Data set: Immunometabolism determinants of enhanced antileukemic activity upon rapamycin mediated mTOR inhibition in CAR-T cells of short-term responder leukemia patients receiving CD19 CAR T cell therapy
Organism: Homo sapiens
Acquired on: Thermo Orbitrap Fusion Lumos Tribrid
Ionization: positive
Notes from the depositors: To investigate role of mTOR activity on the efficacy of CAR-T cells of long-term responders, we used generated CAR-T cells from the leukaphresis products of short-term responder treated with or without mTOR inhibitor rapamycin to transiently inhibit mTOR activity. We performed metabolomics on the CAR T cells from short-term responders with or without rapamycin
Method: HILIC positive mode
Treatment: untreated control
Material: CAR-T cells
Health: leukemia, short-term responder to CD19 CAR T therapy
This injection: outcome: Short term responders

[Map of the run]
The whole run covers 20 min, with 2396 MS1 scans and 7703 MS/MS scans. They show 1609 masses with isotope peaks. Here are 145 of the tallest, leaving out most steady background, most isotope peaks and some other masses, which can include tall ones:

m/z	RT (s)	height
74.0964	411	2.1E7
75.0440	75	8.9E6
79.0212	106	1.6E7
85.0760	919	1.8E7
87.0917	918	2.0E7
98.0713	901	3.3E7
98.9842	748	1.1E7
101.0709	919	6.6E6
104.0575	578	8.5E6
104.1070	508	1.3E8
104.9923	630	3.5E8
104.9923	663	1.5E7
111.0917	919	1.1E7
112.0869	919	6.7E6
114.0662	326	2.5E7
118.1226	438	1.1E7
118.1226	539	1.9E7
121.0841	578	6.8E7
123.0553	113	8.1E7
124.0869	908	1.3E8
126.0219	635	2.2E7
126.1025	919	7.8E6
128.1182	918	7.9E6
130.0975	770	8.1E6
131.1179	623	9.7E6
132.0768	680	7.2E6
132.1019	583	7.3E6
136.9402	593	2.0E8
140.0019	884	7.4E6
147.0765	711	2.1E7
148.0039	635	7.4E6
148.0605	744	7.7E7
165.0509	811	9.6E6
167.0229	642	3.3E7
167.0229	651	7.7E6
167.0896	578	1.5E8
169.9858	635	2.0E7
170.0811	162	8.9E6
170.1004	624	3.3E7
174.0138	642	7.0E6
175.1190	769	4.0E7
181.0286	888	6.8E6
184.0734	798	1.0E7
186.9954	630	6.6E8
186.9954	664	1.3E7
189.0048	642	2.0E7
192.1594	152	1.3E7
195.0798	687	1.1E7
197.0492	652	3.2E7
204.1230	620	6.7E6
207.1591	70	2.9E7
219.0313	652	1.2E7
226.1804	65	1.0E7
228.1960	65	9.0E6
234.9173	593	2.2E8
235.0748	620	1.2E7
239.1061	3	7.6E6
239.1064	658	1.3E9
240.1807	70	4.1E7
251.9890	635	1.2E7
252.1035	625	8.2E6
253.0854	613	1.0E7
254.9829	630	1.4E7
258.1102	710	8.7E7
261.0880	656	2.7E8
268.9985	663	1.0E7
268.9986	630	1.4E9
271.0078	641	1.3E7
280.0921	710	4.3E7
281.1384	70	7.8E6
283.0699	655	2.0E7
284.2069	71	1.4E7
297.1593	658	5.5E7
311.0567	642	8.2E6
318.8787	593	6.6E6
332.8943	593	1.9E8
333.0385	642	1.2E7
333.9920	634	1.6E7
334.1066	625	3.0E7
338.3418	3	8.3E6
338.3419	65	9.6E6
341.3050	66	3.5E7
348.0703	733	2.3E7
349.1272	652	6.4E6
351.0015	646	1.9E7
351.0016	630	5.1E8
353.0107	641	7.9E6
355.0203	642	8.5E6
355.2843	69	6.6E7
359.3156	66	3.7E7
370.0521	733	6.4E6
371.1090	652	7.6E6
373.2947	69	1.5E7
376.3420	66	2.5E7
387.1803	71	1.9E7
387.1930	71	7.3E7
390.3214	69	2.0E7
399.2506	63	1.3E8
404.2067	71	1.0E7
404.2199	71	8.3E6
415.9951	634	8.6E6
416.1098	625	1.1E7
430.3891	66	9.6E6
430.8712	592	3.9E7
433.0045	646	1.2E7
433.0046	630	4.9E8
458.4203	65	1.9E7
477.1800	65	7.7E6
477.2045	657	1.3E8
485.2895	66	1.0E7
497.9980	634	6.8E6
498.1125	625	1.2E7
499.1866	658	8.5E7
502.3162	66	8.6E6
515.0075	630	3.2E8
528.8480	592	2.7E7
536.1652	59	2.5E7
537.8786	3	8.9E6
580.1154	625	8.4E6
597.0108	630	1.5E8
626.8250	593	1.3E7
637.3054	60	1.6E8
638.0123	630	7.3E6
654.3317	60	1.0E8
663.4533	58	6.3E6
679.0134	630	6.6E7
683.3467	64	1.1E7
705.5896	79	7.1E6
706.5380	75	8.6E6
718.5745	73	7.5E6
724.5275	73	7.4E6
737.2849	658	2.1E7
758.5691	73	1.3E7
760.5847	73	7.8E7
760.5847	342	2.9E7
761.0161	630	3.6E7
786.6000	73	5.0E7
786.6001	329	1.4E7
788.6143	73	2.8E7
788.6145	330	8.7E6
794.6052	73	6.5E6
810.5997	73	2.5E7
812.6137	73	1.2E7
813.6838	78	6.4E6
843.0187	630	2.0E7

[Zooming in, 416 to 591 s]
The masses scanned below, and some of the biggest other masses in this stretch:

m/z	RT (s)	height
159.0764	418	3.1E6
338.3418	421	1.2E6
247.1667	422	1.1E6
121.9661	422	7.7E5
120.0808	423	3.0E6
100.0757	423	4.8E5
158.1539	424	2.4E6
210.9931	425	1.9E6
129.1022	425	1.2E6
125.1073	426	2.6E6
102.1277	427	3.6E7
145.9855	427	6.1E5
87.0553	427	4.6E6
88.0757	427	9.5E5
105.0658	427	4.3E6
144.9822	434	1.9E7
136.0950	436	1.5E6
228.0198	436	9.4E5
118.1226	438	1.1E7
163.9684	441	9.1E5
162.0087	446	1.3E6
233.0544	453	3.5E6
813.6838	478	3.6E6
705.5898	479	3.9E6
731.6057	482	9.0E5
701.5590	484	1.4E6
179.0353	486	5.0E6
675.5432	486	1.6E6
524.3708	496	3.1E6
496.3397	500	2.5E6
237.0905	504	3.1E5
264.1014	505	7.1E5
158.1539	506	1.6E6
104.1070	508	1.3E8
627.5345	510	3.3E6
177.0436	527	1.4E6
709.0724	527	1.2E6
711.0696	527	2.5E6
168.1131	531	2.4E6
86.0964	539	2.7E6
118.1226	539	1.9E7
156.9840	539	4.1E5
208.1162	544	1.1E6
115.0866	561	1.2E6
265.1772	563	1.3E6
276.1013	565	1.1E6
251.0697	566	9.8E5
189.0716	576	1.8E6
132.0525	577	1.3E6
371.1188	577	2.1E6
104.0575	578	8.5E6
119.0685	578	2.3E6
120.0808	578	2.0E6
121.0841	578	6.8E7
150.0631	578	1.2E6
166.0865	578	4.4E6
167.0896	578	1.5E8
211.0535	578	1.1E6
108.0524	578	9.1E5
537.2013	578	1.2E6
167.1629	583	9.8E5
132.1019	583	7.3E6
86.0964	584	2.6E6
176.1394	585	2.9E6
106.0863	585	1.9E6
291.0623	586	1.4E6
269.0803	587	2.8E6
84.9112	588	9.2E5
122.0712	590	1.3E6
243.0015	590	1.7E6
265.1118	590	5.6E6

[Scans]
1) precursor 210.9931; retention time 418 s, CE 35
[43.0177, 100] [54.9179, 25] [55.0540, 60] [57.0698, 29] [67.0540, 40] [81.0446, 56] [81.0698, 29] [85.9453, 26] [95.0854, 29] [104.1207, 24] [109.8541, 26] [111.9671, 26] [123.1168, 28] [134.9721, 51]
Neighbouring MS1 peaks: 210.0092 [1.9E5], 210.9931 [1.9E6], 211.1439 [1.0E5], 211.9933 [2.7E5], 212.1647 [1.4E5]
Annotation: No confident formula. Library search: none.

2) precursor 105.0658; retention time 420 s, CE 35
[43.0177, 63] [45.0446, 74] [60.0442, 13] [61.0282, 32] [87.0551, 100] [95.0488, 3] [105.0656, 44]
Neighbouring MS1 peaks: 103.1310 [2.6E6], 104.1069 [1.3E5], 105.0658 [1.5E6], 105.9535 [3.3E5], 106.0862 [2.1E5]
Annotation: Ion C3H9N2O2+, likely [M+H]+ of C3H8N2O2; structure open.
Chance of each structure for C3H8N2O2 [M+H]+:
  3-hydrazinylpropanoic acid, NNCCC(=O)O, p=0.07
  CN=NC(C)(O)O (in silico), p=0.07
  other, p=0.86
Fragment ions:
  43.0177: C2H3O+
  60.0442: C2H6NO+
  61.0282: C2H5O2+
  87.0551: C3H7N2O+
  105.0656: C3H9N2O2+ precursor

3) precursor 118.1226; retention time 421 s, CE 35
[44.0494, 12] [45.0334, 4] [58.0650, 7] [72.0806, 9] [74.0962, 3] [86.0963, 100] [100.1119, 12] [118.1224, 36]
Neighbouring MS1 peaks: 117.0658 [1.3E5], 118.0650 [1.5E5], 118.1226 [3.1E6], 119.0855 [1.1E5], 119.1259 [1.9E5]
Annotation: Composition C6H16NO+; not identified further.
Chance of each structure for C6H15NO [M+H]+:
  N,N-diethylethanamine oxide, CC[N+]([O-])(CC)CC, p=0.11
  other, p=0.89
Fragment ions:
  44.0494: C2H6N+
  45.0334: C2H5O+
  58.0650: C3H8N+
  72.0806: C4H10N+
  86.0963: C5H12N+
  100.1119: C6H14N+
  118.1224: C6H16NO+ precursor

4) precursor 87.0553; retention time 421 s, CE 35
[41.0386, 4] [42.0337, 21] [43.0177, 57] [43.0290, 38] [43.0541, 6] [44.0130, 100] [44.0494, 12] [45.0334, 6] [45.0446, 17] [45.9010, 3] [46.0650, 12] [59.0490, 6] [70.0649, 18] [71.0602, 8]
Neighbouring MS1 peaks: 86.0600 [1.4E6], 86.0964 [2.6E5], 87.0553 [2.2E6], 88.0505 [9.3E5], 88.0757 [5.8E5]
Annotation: Elutes with scan 2, which has this ion among its fragments, so it may be a piece formed before the scan. From this scan alone: Ion C3H7N2O+, likely [M+H]+ of C3H6N2O; structure open.
Fragment ions:
  42.0337: C2H4N+
  43.0177: C2H3O+
  44.0130: CH2NO+
  44.0494: C2H6N+
  45.0334: C2H5O+

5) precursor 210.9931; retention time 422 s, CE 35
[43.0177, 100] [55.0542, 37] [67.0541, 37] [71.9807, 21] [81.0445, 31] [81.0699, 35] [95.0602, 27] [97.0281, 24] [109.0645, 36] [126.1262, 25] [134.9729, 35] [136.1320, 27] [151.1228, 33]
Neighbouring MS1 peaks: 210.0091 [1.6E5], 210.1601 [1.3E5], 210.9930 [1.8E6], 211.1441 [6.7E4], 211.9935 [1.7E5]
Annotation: No confident formula. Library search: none.

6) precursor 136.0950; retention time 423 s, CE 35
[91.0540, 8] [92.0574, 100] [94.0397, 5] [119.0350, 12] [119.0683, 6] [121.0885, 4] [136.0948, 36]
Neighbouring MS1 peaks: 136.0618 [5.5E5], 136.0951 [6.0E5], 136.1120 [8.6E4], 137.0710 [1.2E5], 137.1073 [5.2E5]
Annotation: No confident formula. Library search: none. The spectrum may be mixed.

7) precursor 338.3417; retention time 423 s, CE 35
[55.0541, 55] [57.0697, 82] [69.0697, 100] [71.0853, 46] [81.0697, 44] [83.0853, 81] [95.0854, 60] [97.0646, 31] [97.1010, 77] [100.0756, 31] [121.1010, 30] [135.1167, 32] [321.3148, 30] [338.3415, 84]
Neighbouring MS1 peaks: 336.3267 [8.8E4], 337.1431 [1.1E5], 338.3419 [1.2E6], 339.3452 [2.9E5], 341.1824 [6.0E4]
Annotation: Ion C22H44NO+, likely [M+H]+ of C22H43NO; structure open.
Fragment ions:
  55.0541: C4H7+
  57.0697: C4H9+
  69.0697: C5H9+
  71.0853: C5H11+
  81.0697: C6H9+
  83.0853: C6H11+
  95.0854: C7H11+
  97.0646: C6H9O+
  97.1010: C7H13+
  100.0756: C5H10NO+
  121.1010: C9H13+
  135.1167: C10H15+
  321.3148: C22H41O+
  338.3415: C22H44NO+ precursor

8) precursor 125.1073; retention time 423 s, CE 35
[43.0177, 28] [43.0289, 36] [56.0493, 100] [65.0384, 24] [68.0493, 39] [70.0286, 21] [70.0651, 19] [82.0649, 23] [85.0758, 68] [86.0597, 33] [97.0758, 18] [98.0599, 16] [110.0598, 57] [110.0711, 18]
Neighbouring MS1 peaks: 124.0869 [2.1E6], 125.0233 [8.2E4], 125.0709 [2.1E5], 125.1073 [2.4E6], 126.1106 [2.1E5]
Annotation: Composition C7H13N2+; not identified further. A better scan would help confirm this.
Fragment ions:
  56.0493: C3H6N+
  65.0384: C5H5+
  68.0493: C4H6N+
  70.0651: C4H8N+
  82.0649: C5H8N+
  85.0758: C4H9N2+
  97.0758: C5H9N2+

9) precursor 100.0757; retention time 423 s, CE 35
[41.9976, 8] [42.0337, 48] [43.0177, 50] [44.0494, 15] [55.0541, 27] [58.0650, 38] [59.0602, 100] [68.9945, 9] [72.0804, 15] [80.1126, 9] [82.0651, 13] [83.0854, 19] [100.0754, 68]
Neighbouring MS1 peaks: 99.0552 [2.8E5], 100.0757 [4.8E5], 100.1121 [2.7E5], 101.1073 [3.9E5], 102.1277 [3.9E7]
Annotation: Ion C5H10NO+, likely [M+H]+ of C5H9NO; structure open.
Chance of each structure for C5H9NO [M+H]+:
  4-methyliminobutan-2-one, CN=CCC(C)=O, p=0.10
  4-iminopentan-2-one, CC(=N)CC(C)=O, p=0.10
  other, p=0.80
Fragment ions:
  41.9976: CNO+
  42.0337: C2H4N+
  43.0177: C2H3O+
  44.0494: C2H6N+
  55.0541: C4H7+
  58.0650: C3H8N+
  72.0804: C4H10N+
  82.0651: C5H8N+
  100.0754: C5H10NO+ precursor

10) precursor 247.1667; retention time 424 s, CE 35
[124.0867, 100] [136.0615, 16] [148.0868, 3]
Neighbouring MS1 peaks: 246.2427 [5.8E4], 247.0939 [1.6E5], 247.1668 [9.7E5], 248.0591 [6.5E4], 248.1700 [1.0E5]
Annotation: Tentative composition C12H19N6+.
Fragment ions:
  124.0867: C6H10N3+
  136.0615: C5H6N5+

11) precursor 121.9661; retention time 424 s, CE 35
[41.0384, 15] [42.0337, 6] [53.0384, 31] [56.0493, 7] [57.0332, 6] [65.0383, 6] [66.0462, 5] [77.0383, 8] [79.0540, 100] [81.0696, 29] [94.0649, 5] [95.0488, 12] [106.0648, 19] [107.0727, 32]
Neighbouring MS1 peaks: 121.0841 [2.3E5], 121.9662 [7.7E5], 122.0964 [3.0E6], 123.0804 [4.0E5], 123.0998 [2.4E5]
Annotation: No confident formula. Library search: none. The spectrum may be mixed.

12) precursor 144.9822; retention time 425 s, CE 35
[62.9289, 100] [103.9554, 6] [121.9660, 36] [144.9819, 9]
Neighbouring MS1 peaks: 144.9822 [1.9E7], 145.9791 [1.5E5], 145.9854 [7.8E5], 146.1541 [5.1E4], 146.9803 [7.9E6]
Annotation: Likely inorganic or metal-containing ion.

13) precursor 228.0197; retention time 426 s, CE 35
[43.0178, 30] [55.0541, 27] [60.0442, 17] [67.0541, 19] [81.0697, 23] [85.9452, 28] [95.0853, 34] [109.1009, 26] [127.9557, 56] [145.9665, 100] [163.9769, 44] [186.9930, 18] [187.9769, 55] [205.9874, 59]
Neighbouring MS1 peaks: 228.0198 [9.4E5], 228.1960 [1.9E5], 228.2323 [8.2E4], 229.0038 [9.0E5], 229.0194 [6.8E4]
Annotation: No confident formula. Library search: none.

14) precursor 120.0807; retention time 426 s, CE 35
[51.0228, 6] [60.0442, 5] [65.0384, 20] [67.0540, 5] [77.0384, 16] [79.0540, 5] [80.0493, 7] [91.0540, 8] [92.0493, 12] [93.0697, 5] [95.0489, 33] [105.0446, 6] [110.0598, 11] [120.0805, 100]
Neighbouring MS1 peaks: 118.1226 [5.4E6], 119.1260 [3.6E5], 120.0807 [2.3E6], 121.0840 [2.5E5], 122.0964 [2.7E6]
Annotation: Composition C8H10N+; not identified further.
Fragment ions:
  51.0228: C4H3+
  65.0384: C5H5+
  67.0540: C5H7+
  77.0384: C6H5+
  79.0540: C6H7+
  80.0493: C5H6N+
  91.0540: C7H7+
  92.0493: C6H6N+
  93.0697: C7H9+
  120.0805: C8H10N+ precursor

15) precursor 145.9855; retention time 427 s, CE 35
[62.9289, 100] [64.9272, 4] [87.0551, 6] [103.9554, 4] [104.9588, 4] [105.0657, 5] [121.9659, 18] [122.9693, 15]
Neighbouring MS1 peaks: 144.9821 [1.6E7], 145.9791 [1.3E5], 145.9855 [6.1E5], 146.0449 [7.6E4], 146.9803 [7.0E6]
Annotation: Likely inorganic or metal-containing ion.

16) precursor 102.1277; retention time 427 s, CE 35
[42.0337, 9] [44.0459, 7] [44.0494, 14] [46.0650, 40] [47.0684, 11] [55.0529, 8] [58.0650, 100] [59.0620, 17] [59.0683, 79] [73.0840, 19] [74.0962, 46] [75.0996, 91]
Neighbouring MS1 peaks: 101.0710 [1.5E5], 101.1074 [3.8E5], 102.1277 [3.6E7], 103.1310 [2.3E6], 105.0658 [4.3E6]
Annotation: [M+H]+ of C6H15N, probably Triethylamine, CCN(CC)CC. Some main peaks are unassigned, so the spectrum may be mixed.

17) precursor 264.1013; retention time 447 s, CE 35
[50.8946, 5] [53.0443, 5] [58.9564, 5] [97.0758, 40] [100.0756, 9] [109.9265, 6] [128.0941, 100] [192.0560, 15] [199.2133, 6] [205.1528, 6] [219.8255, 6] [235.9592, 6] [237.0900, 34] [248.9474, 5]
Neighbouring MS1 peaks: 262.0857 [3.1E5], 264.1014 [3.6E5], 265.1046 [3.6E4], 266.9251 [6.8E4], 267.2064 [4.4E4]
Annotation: Mass differences fit HCN to 237.0900. By mass alone: 100.0756 C5H10NO+, 97.0758 C5H9N2+. Candidate ion formulas, none certain: C9H18N3O4S+, score 0.49. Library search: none.

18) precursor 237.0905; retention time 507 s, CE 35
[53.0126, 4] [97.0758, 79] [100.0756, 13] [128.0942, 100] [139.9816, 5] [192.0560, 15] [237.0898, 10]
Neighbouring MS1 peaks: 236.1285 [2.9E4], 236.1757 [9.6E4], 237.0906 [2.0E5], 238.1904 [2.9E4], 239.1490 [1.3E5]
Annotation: Candidate ion formulas, none certain: C8H17N2O4S+, score 0.71. If right, neutral C8H16N2O4S, [M+H]+. If C8H17N2O4S+: fragment formulas: 100.0756 C5H10NO+, 97.0758 C5H9N2+, 53.0126 C2HN2+. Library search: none.

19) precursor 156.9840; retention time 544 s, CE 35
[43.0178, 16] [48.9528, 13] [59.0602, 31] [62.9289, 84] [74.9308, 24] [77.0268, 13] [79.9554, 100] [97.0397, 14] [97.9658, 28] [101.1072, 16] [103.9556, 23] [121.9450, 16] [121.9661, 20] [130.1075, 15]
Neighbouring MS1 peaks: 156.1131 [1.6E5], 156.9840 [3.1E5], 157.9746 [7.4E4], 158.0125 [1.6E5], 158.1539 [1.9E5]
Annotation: Likely inorganic or metal-containing ion.

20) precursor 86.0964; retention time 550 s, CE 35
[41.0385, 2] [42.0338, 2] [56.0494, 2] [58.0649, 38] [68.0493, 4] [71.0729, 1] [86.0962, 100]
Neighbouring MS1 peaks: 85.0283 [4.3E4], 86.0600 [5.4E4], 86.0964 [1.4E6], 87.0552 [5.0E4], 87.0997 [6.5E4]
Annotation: Composition C5H12N+; not identified further.
Fragment ions:
  41.0385: C3H5+
  42.0338: C2H4N+
  56.0494: C3H6N+
  58.0649: C3H8N+
  86.0962: C5H12N+ precursor

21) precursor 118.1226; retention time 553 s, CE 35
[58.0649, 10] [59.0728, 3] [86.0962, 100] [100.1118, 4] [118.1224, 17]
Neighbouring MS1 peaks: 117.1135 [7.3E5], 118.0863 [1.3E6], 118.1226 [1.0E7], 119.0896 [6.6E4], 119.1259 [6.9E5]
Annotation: Composition C6H16NO+; not identified further.
Fragment ions:
  58.0649: C3H8N+
  86.0962: C5H12N+
  118.1224: C6H16NO+ precursor

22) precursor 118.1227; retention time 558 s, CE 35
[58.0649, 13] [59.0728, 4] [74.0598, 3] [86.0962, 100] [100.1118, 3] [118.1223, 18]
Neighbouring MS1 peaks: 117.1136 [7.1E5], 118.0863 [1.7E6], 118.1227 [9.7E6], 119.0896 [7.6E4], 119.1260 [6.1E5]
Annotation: Composition C6H16NO+; not identified further.
Fragment ions:
  58.0649: C3H8N+
  86.0962: C5H12N+
  118.1223: C6H16NO+ precursor

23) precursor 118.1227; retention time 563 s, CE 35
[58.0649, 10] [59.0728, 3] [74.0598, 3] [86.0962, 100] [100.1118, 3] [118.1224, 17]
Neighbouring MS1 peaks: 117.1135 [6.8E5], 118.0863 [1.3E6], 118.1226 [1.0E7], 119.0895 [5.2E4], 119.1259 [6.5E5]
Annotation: Composition C6H16NO+; not identified further.
Fragment ions:
  58.0649: C3H8N+
  86.0962: C5H12N+
  118.1224: C6H16NO+ precursor

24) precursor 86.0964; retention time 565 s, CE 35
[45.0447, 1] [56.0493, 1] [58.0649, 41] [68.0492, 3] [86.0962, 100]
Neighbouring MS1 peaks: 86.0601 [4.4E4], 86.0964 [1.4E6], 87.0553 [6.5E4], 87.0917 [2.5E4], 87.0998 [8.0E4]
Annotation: Appears at about the same time as scan 21, which has this ion among its fragments, so it may be a piece broken off in the ion source. From this scan alone: Composition C5H12N+; not identified further.
Fragment ions:
  58.0649: C3H8N+
  86.0962: C5H12N+ precursor

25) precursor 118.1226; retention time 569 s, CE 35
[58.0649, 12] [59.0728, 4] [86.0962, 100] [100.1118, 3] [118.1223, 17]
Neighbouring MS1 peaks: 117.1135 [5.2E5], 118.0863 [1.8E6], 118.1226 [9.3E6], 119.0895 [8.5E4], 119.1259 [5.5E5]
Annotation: Composition C6H16NO+; not identified further.
Fragment ions:
  58.0649: C3H8N+
  86.0962: C5H12N+
  118.1223: C6H16NO+ precursor

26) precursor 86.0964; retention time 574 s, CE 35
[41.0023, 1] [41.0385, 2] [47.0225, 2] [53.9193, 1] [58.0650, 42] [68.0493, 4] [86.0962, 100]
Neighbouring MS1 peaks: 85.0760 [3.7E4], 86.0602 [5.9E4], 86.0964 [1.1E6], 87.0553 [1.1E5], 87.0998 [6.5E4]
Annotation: This mass peaks at the same time as that of scan 21, which has this ion among its fragments, so it may be a piece broken off in the ion source. From this scan alone: Composition C5H12N+; not identified further.
Fragment ions:
  41.0385: C3H5+
  58.0650: C3H8N+
  86.0962: C5H12N+ precursor

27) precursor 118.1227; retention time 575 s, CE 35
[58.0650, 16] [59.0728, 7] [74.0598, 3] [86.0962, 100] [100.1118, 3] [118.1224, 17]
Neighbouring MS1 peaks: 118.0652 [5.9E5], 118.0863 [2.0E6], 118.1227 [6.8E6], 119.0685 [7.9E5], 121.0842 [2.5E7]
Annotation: Composition C6H16NO+; not identified further.
Fragment ions:
  58.0650: C3H8N+
  86.0962: C5H12N+
  118.1224: C6H16NO+ precursor

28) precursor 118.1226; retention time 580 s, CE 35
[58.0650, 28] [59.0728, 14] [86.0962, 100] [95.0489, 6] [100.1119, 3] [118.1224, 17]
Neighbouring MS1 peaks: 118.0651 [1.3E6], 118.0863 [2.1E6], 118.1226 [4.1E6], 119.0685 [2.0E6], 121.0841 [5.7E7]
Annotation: Composition C6H16NO+; not identified further.
Fragment ions:
  58.0650: C3H8N+
  86.0962: C5H12N+
  118.1224: C6H16NO+ precursor

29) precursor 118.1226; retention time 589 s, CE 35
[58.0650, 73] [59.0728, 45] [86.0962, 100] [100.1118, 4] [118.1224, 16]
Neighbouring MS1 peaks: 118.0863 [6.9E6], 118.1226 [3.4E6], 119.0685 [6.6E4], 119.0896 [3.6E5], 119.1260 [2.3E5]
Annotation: Composition C6H16NO+; not identified further.
Chance of each structure for C6H15NO [M+H]+:
  N,N-diethylethanamine oxide, CC[N+]([O-])(CC)CC, p=0.11
  other, p=0.89
Fragment ions:
  58.0650: C3H8N+
  86.0962: C5H12N+
  118.1224: C6H16NO+ precursor

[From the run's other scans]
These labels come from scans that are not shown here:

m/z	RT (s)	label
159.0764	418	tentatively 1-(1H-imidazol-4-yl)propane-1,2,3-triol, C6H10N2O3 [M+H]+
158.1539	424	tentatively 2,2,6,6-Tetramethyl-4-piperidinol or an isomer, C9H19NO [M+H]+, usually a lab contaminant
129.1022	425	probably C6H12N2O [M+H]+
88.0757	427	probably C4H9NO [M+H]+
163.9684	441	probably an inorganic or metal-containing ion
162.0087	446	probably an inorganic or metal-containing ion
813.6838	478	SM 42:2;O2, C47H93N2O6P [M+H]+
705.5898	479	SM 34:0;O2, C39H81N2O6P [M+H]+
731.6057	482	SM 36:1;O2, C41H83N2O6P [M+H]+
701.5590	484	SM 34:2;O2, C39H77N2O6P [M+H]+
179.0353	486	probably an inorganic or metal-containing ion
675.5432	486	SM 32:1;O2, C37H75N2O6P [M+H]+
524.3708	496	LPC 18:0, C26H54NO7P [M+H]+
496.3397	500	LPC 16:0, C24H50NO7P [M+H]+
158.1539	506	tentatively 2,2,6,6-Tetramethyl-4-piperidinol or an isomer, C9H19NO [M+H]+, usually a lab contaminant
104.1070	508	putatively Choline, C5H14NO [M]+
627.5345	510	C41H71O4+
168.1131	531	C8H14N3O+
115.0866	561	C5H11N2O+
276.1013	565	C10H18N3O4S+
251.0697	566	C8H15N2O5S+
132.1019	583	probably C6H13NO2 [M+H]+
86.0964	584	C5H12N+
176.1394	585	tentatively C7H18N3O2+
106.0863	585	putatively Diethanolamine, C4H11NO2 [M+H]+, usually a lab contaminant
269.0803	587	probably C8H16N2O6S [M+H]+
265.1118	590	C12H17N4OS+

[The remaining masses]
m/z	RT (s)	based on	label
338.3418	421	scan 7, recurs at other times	probably C22H43NO [M+H]+ (perhaps background, or a peak's tail)
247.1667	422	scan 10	tentatively C12H19N6+
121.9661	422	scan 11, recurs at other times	unlabelled (perhaps background, or a peak's tail)
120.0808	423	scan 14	C8H10N+
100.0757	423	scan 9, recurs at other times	probably C5H9NO [M+H]+ (perhaps background, or a peak's tail)
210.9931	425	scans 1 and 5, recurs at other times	unlabelled (perhaps background, or a peak's tail)
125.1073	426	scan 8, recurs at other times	probably C7H13N2+ (perhaps background, or a peak's tail)
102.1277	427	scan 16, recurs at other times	likely Triethylamine, C6H15N [M+H]+ (the spectrum may be mixed), usually a lab contaminant (perhaps background, or a peak's tail)
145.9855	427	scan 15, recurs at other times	probably an inorganic or metal-containing ion (perhaps background, or a peak's tail)
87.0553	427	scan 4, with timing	C3H7N2O+, probably an in-source fragment of the molecule that gives 105.0658 (C3H8N2O2)
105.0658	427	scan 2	probably C3H8N2O2 [M+H]+
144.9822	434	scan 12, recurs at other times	probably an inorganic or metal-containing ion (perhaps background, or a peak's tail)
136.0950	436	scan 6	unlabelled
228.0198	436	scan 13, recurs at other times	unlabelled (perhaps background, or a peak's tail)
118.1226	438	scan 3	C6H16NO+
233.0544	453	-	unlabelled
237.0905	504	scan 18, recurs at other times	unlabelled (perhaps background, or a peak's tail)
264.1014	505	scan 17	unlabelled
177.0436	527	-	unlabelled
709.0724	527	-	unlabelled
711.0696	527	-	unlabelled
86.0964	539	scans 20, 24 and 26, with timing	C5H12N+, probably an in-source fragment of the molecule that gives 118.1226 (C6H16NO+)
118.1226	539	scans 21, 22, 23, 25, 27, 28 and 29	C6H16NO+
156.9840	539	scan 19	probably an inorganic or metal-containing ion
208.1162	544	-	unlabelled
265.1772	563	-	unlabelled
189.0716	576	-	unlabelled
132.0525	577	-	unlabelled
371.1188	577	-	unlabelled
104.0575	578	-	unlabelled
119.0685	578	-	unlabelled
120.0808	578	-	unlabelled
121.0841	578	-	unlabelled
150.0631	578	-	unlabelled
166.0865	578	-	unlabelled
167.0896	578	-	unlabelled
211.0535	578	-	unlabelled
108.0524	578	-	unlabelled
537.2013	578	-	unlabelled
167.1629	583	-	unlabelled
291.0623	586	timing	probably [M+Na]+ of the molecule that gives 269.0803 (C8H16N2O6S)
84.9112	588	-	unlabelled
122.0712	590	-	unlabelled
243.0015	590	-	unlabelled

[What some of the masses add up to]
- At 427 s, 2 masses probably come from one molecule, C3H8N2O2: 105.0658 [M+H]+ and 87.0553 fragment.
- At 587 s, 2 masses probably come from one molecule, C8H16N2O6S: 269.0803 [M+H]+ and 291.0623 [M+Na]+.